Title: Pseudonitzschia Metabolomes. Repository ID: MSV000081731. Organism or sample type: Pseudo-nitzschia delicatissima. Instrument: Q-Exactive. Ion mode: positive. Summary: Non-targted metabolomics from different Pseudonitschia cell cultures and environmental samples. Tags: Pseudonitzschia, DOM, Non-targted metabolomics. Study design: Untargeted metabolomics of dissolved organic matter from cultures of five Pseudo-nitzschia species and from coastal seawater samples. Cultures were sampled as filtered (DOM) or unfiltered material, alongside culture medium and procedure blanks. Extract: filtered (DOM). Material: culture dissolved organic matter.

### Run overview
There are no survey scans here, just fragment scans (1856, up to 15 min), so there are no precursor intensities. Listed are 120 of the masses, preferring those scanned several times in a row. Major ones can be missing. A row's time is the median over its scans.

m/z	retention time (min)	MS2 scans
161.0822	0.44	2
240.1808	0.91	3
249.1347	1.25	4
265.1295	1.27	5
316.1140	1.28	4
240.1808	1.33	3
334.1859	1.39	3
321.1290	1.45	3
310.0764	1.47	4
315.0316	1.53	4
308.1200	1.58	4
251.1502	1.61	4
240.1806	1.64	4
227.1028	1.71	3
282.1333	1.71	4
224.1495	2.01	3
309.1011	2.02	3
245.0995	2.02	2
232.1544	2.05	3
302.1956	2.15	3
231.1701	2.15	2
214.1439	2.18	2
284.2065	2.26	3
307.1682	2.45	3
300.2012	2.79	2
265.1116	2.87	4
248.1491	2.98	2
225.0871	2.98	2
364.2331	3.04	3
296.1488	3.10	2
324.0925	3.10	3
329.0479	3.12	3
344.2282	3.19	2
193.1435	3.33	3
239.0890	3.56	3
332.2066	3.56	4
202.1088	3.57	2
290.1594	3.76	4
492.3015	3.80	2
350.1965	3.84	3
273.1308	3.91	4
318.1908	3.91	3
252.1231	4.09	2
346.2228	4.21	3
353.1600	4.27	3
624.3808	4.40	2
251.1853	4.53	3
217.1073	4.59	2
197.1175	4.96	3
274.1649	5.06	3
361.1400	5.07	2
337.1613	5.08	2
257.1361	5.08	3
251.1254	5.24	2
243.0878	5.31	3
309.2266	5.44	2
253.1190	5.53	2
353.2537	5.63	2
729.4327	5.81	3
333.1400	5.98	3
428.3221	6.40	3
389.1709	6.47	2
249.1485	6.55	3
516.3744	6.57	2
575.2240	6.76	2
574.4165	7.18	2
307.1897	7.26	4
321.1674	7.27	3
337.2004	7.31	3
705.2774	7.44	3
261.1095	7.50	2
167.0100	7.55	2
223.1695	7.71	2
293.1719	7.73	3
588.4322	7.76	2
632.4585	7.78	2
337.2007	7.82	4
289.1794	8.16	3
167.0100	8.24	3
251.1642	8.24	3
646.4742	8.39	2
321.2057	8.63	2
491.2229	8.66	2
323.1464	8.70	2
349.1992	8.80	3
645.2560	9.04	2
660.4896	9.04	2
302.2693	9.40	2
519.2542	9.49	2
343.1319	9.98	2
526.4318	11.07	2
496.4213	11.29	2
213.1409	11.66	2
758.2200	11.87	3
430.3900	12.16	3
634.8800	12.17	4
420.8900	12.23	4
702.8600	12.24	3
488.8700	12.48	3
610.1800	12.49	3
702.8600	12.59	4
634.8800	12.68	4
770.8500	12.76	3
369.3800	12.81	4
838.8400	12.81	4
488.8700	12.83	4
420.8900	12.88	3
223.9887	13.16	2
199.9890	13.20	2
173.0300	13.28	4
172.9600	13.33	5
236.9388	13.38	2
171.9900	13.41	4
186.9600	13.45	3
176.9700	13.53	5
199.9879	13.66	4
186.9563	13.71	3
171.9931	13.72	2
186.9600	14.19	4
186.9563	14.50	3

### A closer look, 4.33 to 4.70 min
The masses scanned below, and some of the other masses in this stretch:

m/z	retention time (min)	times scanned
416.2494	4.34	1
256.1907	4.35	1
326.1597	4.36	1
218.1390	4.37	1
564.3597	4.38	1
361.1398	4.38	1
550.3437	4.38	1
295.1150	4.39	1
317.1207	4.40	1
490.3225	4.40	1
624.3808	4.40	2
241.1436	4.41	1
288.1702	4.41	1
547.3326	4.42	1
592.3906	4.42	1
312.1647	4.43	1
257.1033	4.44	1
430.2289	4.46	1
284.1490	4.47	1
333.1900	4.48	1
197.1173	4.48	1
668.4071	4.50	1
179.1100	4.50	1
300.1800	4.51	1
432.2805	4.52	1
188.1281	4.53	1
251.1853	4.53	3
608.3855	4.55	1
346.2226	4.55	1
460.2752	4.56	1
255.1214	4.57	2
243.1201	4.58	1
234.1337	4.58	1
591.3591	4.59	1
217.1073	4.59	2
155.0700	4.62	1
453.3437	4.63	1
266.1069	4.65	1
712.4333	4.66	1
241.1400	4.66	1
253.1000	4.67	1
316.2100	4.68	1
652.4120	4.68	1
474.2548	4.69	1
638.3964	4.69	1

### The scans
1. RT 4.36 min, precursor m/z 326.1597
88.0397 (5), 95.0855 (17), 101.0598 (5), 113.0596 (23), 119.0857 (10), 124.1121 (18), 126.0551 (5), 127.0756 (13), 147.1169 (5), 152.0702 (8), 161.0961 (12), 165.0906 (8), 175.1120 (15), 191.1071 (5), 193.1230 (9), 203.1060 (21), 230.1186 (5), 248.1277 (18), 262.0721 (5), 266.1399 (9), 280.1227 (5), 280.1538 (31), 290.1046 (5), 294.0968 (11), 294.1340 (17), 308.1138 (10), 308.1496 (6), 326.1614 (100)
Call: C16H24NO6+; most likely C16H23NO6 as [M+H]+. No structure assigned. Confidence 0.84.
Annotated peaks:
- m/z 88.0397 C3H6NO2+
- m/z 95.0855 C7H11+
- m/z 101.0598 C5H9O2+
- m/z 113.0596 C6H9O2+
- m/z 119.0857 C9H11+
- m/z 124.1121 C8H14N+
- m/z 126.0551 C6H8NO2+
- m/z 127.0756 C7H11O2+
- m/z 147.1169 C11H15+
- m/z 152.0702 C8H10NO2+
- m/z 161.0961 C11H13O+
- m/z 165.0906 C10H13O2+
- m/z 175.1120 C12H15O+
- m/z 191.1071 C12H15O2+
- m/z 193.1230 C12H17O2+
- m/z 203.1060 C13H15O2+
- m/z 230.1186 C14H16NO2+
- m/z 248.1277 C14H18NO3+ (loss of C2H6O3)
- m/z 266.1399 C14H20NO4+ (loss of C2H4O2)
- m/z 280.1538 C15H22NO4+ (loss of CH2O2)
- m/z 294.1340 C15H20NO5+ (loss of CH4O)
- m/z 308.1496 C16H22NO5+ (loss of H2O)
- m/z 326.1614 C16H24NO6+ precursor

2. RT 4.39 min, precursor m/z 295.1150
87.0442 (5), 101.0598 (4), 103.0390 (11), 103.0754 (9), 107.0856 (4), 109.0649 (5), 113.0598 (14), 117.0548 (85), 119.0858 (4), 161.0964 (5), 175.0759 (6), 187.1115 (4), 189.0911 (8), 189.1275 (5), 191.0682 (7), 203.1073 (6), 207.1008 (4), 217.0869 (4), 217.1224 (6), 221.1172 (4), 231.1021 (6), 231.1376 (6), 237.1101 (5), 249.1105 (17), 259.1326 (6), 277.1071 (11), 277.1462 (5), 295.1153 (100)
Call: Ion formula probably C13H20NaO6+. A better scan would help confirm this. Confidence 0.73.
Annotated peaks:
- m/z 87.0442 C4H7O2+
- m/z 101.0598 C5H9O2+
- m/z 103.0390 C4H7O3+
- m/z 103.0754 C5H11O2+
- m/z 107.0856 C8H11+
- m/z 109.0649 C7H9O+
- m/z 113.0598 C6H9O2+
- m/z 117.0548 C5H9O3+
- m/z 119.0858 C9H11+
- m/z 161.0964 C11H13O+
- m/z 175.0759 C11H11O2+
- m/z 189.0911 C12H13O2+
- m/z 191.0682 C9H12NaO3+
- m/z 203.1073 C13H15O2+
- m/z 207.1008 C12H15O3+
- m/z 217.0869 C13H13O3+
- m/z 221.1172 C13H17O3+
- m/z 237.1101 C11H18NaO4+ (loss of C2H2O2)
- m/z 249.1105 C12H18NaO4+ (loss of CH2O2)
- m/z 295.1153 C13H20NaO6+ precursor

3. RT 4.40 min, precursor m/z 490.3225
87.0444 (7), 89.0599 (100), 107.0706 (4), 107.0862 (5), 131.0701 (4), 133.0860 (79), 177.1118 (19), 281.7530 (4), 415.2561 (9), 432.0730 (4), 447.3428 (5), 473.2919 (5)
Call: C21H48NO11+; most likely C21H44O11 as [M+NH4]+. No structure assigned. Confidence 0.98.
Annotated peaks:
- m/z 87.0444 C4H7O2+
- m/z 89.0599 C4H9O2+
- m/z 107.0862 C8H11+
- m/z 131.0701 C6H11O3+
- m/z 133.0860 C6H13O3+
- m/z 177.1118 C8H17O4+
- m/z 415.2561 C18H39O10+ (loss of C3H9NO)

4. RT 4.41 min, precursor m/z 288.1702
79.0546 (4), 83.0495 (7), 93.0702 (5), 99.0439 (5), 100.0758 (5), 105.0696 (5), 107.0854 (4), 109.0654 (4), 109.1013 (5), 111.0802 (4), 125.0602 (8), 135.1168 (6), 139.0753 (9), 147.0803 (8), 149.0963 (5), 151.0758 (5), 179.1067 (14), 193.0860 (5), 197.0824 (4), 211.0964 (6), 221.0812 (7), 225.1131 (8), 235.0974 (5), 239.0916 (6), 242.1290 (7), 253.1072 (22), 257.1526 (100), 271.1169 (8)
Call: Fragments with one fitting formula: 135.1168 C10H15+, 125.0602 C7H9O2+, 105.0696 C8H9+, 93.0702 C7H9+, 83.0495 C5H7O+. Ranked ion formulas (unconfirmed): C16H22N3O2+ 0.11.

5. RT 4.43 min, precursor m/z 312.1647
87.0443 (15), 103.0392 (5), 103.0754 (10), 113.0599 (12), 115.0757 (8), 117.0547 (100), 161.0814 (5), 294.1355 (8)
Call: C12H26NO8+; most likely C12H22O8 as [M+NH4]+. No structure assigned. Confidence 0.93.
Annotated peaks:
- m/z 87.0443 C4H7O2+
- m/z 103.0392 C4H7O3+
- m/z 103.0754 C5H11O2+
- m/z 113.0599 C6H9O2+
- m/z 115.0757 C6H11O2+
- m/z 117.0547 C5H9O3+
- m/z 161.0814 C7H13O4+

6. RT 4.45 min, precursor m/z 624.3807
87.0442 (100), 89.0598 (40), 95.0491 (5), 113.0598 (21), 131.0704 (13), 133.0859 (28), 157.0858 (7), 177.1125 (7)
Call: Fragments with one fitting formula: 131.0704 C6H11O3+, 113.0598 C6H9O2+, 95.0491 C6H7O+, 89.0598 C4H9O2+, 87.0442 C4H7O2+. Possible markers: 89.0598 (polyethylene glycol unit).

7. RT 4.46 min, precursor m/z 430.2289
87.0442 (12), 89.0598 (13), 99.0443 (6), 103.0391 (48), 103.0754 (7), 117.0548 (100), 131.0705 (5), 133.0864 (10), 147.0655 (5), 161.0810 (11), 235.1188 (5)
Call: Likely COC(=O)COCCOCCOCCOCCOCCOCCOCC(=O)O (C17H32O11, [M+NH4]+). Confidence 0.72.
Chance of each structure for C17H32O11 [M+NH4]+:
- 0.72 COC(=O)COCCOCCOCCOCCOCCOCCOCC(=O)O
- 0.28 none of these
Annotated peaks:
- m/z 87.0442 C4H7O2+
- m/z 89.0598 C4H9O2+
- m/z 99.0443 C5H7O2+
- m/z 103.0391 C4H7O3+
- m/z 103.0754 C5H11O2+
- m/z 117.0548 C5H9O3+ (*CCOCC(=O)OC)
- m/z 131.0705 C6H11O3+
- m/z 133.0864 C6H13O3+
- m/z 147.0655 C6H11O4+
- m/z 161.0810 C7H13O4+ (*CCOCCOCC(=O)OC)
- m/z 235.1188 C10H19O6+

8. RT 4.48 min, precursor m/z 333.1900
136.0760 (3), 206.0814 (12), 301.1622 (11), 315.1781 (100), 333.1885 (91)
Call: Ranked ion formulas (unconfirmed): C15H26N4NaO3+ 0.10.

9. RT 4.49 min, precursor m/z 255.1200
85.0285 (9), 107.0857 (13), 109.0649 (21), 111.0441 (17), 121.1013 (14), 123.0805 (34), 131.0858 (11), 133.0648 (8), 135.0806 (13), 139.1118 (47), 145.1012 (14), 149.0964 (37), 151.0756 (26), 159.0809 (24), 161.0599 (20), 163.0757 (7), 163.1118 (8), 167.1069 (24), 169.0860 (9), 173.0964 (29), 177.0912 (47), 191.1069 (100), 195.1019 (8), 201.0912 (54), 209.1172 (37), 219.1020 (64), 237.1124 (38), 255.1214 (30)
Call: Ion formula probably C11H20NaO5+. The call may need more than this one scan.

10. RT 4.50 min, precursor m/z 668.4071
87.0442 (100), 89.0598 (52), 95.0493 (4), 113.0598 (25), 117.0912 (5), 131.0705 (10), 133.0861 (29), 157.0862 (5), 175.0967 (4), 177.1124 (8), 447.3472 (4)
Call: Fragments with one fitting formula: 157.0862 C8H13O3+, 133.0861 C6H13O3+, 131.0705 C6H11O3+, 117.0912 C6H13O2+, 113.0598 C6H9O2+, 89.0598 C4H9O2+, 87.0442 C4H7O2+. Possible markers: 133.0861 (polyethylene glycol unit), 89.0598 (polyethylene glycol unit).

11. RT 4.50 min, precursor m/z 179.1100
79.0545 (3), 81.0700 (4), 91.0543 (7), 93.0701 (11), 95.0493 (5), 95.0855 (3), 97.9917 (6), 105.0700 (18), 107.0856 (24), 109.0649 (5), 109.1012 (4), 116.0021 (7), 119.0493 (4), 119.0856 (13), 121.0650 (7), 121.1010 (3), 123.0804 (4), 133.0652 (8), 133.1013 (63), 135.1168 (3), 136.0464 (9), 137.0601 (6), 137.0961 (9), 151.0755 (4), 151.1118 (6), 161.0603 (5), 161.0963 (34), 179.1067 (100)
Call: No confident match or formula.

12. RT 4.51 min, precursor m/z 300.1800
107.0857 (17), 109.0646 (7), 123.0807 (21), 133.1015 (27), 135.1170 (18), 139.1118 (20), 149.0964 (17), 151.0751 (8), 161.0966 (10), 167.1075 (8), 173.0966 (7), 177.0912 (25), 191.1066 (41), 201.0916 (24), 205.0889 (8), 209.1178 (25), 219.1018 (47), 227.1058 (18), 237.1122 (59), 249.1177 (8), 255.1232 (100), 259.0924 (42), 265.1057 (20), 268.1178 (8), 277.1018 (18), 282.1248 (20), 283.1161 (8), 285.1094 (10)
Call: Ion formula probably C15H26NO5+. The call may need more than this one scan. Confidence 0.55.
Annotated peaks:
- m/z 107.0857 C8H11+
- m/z 109.0646 C7H9O+
- m/z 123.0807 C8H11O+
- m/z 133.1015 C10H13+
- m/z 135.1170 C10H15+
- m/z 139.1118 C9H15O+
- m/z 149.0964 C10H13O+
- m/z 151.0751 C9H11O2+
- m/z 161.0966 C11H13O+
- m/z 167.1075 C10H15O2+
- m/z 173.0966 C12H13O+
- m/z 191.1066 C12H15O2+
- m/z 201.0916 C13H13O2+
- m/z 209.1178 C12H17O3+ (loss of C3H9NO2)
- m/z 219.1018 C13H15O3+
- m/z 237.1122 C13H17O4+
- m/z 255.1232 C13H19O5+ (loss of C2H7N)

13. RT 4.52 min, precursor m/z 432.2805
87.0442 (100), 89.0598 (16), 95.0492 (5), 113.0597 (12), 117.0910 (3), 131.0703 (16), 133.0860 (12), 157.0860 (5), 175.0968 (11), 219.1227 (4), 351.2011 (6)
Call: Likely Nonaethylene glycol, OCCOCCOCCOCCOCCOCCOCCOCCOCCO (C18H38O10, [M+NH4]+). Confidence 0.70.
Chance of each structure for C18H38O10 [M+NH4]+:
- 0.70 Nonaethylene glycol, OCCOCCOCCOCCOCCOCCOCCOCCOCCO
- 0.30 none of these
Annotated peaks:
- m/z 87.0442 C4H7O2+
- m/z 89.0598 C4H9O2+ (*CCOCCO)
- m/z 95.0492 C6H7O+
- m/z 113.0597 C6H9O2+
- m/z 131.0703 C6H11O3+
- m/z 133.0860 C6H13O3+ (*CCOCCOCCO)
- m/z 157.0860 C8H13O3+
- m/z 175.0968 C8H15O4+
- m/z 351.2011 C16H31O8+

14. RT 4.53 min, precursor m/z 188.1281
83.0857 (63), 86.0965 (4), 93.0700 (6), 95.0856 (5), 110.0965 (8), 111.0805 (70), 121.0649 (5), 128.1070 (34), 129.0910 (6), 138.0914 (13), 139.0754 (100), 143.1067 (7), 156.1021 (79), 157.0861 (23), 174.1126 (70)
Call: C9H18NO3+; most likely C9H17NO3 as [M+H]+. No structure assigned. Confidence 0.93.
Chance of each structure for C9H17NO3 [M+H]+:
- 0.35 methyl 8-amino-8-oxooctanoate, COC(=O)CCCCCCC(N)=O
- 0.04 9-amino-9-oxononanoic acid, NC(=O)CCCCCCCC(=O)O
- 0.61 none of these
Annotated peaks:
- m/z 83.0857 C6H11+
- m/z 93.0700 C7H9+
- m/z 95.0856 C7H11+ (loss of C2H7NO3)
- m/z 110.0965 C7H12N+ (loss of C2H6O3)
- m/z 111.0805 C7H11O+ (loss of C2H7NO2)
- m/z 121.0649 C8H9O+
- m/z 128.1070 C7H14NO+ (loss of C2H4O2)
- m/z 129.0910 C7H13O2+ (loss of C2H5NO)
- m/z 138.0914 C8H12NO+
- m/z 139.0754 C8H11O2+
- m/z 143.1067 C8H15O2+ (loss of CH3NO)
- m/z 156.1021 C8H14NO2+ (loss of CH4O)
- m/z 157.0861 C8H13O3+ (loss of CH5N)
- m/z 174.1126 C8H16NO3+ (loss of CH2)

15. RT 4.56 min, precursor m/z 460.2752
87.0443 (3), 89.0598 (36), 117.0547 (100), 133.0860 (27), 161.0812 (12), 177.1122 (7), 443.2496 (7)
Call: Likely COC(=O)COCCOCCOCCOCCOCCOCCOCCOCCO (C19H38O11, [M+NH4]+). Confidence 0.74.
Chance of each structure for C19H38O11 [M+NH4]+:
- 0.74 COC(=O)COCCOCCOCCOCCOCCOCCOCCOCCO
- 0.05 O=C(O)CCOCCOCCOCCOCCOCCOCCOCCOCCO
- 0.21 none of these
Annotated peaks:
- m/z 89.0598 C4H9O2+ (*CCOCCO)
- m/z 117.0547 C5H9O3+
- m/z 133.0860 C6H13O3+ (*CCOCCOCCO)
- m/z 161.0812 C7H13O4+
- m/z 177.1122 C8H17O4+ (*CCOCCOCCOCCO)
- m/z 443.2496 C19H39O11+ (loss of NH3)

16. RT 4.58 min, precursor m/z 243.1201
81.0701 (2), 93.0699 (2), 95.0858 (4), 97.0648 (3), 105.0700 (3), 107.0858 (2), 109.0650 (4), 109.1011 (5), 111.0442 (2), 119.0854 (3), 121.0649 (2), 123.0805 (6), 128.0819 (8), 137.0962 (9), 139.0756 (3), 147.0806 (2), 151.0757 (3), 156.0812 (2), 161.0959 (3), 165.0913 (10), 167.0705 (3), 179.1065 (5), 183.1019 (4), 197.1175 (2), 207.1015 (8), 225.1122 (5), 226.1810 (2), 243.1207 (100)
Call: C10H20NaO5+; most likely C10H20O5 as [M+Na]+. No structure assigned. This ion alone may not settle the call. Confidence 0.77.
Annotated peaks:
- m/z 81.0701 C6H9+
- m/z 93.0699 C7H9+
- m/z 95.0858 C7H11+
- m/z 97.0648 C6H9O+
- m/z 105.0700 C8H9+
- m/z 107.0858 C8H11+
- m/z 109.0650 C7H9O+
- m/z 109.1011 C8H13+
- m/z 111.0442 C6H7O2+
- m/z 119.0854 C9H11+
- m/z 121.0649 C8H9O+
- m/z 123.0805 C8H11O+
- m/z 137.0962 C9H13O+
- m/z 139.0756 C8H11O2+
- m/z 147.0806 C10H11O+
- m/z 151.0757 C9H11O2+
- m/z 165.0913 C10H13O2+
- m/z 183.1019 C10H15O3+
- m/z 243.1207 C10H20NaO5+ precursor

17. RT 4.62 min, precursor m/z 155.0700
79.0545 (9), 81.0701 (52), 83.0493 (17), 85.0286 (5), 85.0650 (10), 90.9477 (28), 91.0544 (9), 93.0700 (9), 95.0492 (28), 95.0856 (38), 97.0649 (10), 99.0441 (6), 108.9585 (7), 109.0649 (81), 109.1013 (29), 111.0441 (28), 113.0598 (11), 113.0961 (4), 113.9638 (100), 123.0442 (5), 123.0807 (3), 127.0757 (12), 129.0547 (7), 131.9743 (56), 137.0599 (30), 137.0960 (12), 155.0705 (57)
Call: Composition C8H11O3+; not identified further. Possibly formed in the source. Confidence 0.95.
Annotated peaks:
- m/z 79.0545 C6H7+ (loss of C2H4O3)
- m/z 81.0701 C6H9+ (loss of C2H2O3)
- m/z 83.0493 C5H7O+ (loss of C3H4O2)
- m/z 85.0286 C4H5O2+ (loss of C4H6O)
- m/z 85.0650 C5H9O+ (loss of C3H2O2)
- m/z 91.0544 C7H7+ (loss of CH2O2 + H2O)
- m/z 93.0700 C7H9+ (loss of CH2O3)
- m/z 95.0492 C6H7O+ (loss of C2H4O2)
- m/z 97.0649 C6H9O+ (loss of C2H2O2)
- m/z 99.0441 C5H7O2+ (loss of C3H4O)
- m/z 109.0649 C7H9O+ (loss of CH2O2)
- m/z 111.0441 C6H7O2+ (loss of C2H4O)
- m/z 113.0598 C6H9O2+ (loss of C2H2O)
- m/z 123.0442 C7H7O2+ (loss of CH4O)
- m/z 127.0757 C7H11O2+ (loss of CO)
- m/z 129.0547 C6H9O3+ (loss of C2H2)
- m/z 137.0599 C8H9O2+ (loss of H2O)
- m/z 155.0705 C8H11O3+ precursor

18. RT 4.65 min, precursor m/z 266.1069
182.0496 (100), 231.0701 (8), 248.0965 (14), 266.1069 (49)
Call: Likely CSc1nc(NCC=C(C)CO)c2[nH]cnc2n1 (C11H15N5OS, [M+H]+). Confidence 0.80.
Chance of each structure for C11H15N5OS [M+H]+:
- 0.80 CSc1nc(NCC=C(C)CO)c2[nH]cnc2n1
- 0.20 none of these
Annotated peaks:
- m/z 182.0496 C6H8N5S+ (*Nc1nc(SC)nc2nc[nH]c12)
- m/z 231.0701 C11H11N4S+ (loss of H2O + NH3)
- m/z 248.0965 C11H14N5S+ (loss of H2O)
- m/z 266.1069 C11H16N5OS+ precursor

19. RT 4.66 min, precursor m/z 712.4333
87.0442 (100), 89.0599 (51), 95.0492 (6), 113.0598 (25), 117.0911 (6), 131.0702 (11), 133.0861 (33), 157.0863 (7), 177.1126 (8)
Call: Fragments with one fitting formula: 157.0863 C8H13O3+, 133.0861 C6H13O3+, 117.0911 C6H13O2+, 113.0598 C6H9O2+, 95.0492 C6H7O+, 89.0599 C4H9O2+, 87.0442 C4H7O2+. Possible markers: 133.0861 (polyethylene glycol unit), 89.0599 (polyethylene glycol unit).

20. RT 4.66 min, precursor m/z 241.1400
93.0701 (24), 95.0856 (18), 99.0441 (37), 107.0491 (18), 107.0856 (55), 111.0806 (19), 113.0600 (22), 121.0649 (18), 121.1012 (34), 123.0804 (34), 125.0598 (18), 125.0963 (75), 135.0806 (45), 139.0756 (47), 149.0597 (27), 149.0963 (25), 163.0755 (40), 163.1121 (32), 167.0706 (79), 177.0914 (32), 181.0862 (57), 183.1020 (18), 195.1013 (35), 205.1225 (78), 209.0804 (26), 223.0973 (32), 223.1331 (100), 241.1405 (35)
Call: Unassigned.

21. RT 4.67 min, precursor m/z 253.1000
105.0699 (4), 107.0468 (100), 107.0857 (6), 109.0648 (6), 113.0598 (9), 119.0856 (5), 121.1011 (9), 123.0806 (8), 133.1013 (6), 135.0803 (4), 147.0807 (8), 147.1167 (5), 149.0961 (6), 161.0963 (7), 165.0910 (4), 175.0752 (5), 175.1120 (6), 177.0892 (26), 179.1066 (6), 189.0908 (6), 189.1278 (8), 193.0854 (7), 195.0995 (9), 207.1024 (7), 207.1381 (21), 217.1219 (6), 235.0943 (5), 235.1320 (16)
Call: Fragments with one fitting formula: 149.0961 C10H13O+, 147.1167 C11H15+, 133.1013 C10H13+, 123.0806 C8H11O+, 121.1011 C9H13+, 119.0856 C9H11+, 113.0598 C6H9O2+, 109.0648 C7H9O+, 107.0857 C8H11+.

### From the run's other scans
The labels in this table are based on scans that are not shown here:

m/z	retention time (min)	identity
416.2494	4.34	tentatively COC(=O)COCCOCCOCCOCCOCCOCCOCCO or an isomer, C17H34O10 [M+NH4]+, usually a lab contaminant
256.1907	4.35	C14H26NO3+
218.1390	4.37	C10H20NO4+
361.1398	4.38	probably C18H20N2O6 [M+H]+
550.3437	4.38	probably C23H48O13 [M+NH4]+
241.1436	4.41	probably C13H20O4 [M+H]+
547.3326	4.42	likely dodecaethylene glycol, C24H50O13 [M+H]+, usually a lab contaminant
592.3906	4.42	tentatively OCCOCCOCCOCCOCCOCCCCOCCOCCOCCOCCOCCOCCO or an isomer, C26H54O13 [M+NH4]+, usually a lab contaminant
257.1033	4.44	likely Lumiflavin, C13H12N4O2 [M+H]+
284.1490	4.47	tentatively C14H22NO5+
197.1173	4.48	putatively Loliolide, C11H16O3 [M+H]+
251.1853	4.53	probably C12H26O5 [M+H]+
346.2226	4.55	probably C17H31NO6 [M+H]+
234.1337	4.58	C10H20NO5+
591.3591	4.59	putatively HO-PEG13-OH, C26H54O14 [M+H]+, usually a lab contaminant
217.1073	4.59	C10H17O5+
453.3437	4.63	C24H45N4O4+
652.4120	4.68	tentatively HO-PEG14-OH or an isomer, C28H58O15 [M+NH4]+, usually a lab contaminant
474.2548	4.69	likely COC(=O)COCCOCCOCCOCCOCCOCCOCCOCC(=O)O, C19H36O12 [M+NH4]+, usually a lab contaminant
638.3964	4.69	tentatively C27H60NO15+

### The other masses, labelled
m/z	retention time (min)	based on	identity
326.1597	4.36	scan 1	probably C16H23NO6 [M+H]+
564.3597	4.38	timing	probably [M+NH4]+ of the molecule that gives 547.3326 (likely dodecaethylene glycol), usually a lab contaminant
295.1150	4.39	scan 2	tentatively C13H20NaO6+
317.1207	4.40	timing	probably [M+Na]+ of the molecule that gives 312.1647 (C12H22O8)
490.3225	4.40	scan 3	probably C21H44O11 [M+NH4]+
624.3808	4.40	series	probably an ethoxylated polymer, in a series with steps of C2H4O
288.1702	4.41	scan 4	unlabelled
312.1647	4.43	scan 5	probably C12H22O8 [M+NH4]+
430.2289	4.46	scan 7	likely COC(=O)COCCOCCOCCOCCOCCOCCOCC(=O)O, C17H32O11 [M+NH4]+, usually a lab contaminant
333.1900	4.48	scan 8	unlabelled
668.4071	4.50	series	probably an ethoxylated polymer, in a series with steps of C2H4O
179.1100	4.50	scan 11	unlabelled
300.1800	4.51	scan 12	tentatively C15H26NO5+
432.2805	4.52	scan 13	likely Nonaethylene glycol, C18H38O10 [M+NH4]+, usually a lab contaminant
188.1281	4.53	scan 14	probably C9H17NO3 [M+H]+
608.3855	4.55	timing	probably [M+NH4]+ of the molecule that gives 591.3591 (putatively HO-PEG13-OH), usually a lab contaminant
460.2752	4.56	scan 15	likely COC(=O)COCCOCCOCCOCCOCCOCCOCCOCCO, C19H38O11 [M+NH4]+, usually a lab contaminant
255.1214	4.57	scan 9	tentatively C11H20NaO5+
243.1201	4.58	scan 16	probably C10H20O5 [M+Na]+
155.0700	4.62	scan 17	C8H11O3+
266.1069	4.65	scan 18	likely CSc1nc(NCC=C(C)CO)c2[nH]cnc2n1, C11H15N5OS [M+H]+
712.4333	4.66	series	probably an ethoxylated polymer, in a series with steps of C2H4O
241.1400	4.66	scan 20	unlabelled
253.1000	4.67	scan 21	unlabelled
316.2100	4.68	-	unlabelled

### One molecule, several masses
- At 4.42 min, 2 masses probably come from one molecule, likely dodecaethylene glycol (C24H50O13), usually a lab contaminant: 547.3326 [M+H]+ and 564.3597 [M+NH4]+.
- At 4.43 min, 2 masses probably come from one molecule, C12H22O8: 312.1647 [M+NH4]+ and 317.1207 [M+Na]+.
- At 4.59 min, 2 masses probably come from one molecule, putatively HO-PEG13-OH (C26H54O14), usually a lab contaminant: 591.3591 [M+H]+ and 608.3855 [M+NH4]+.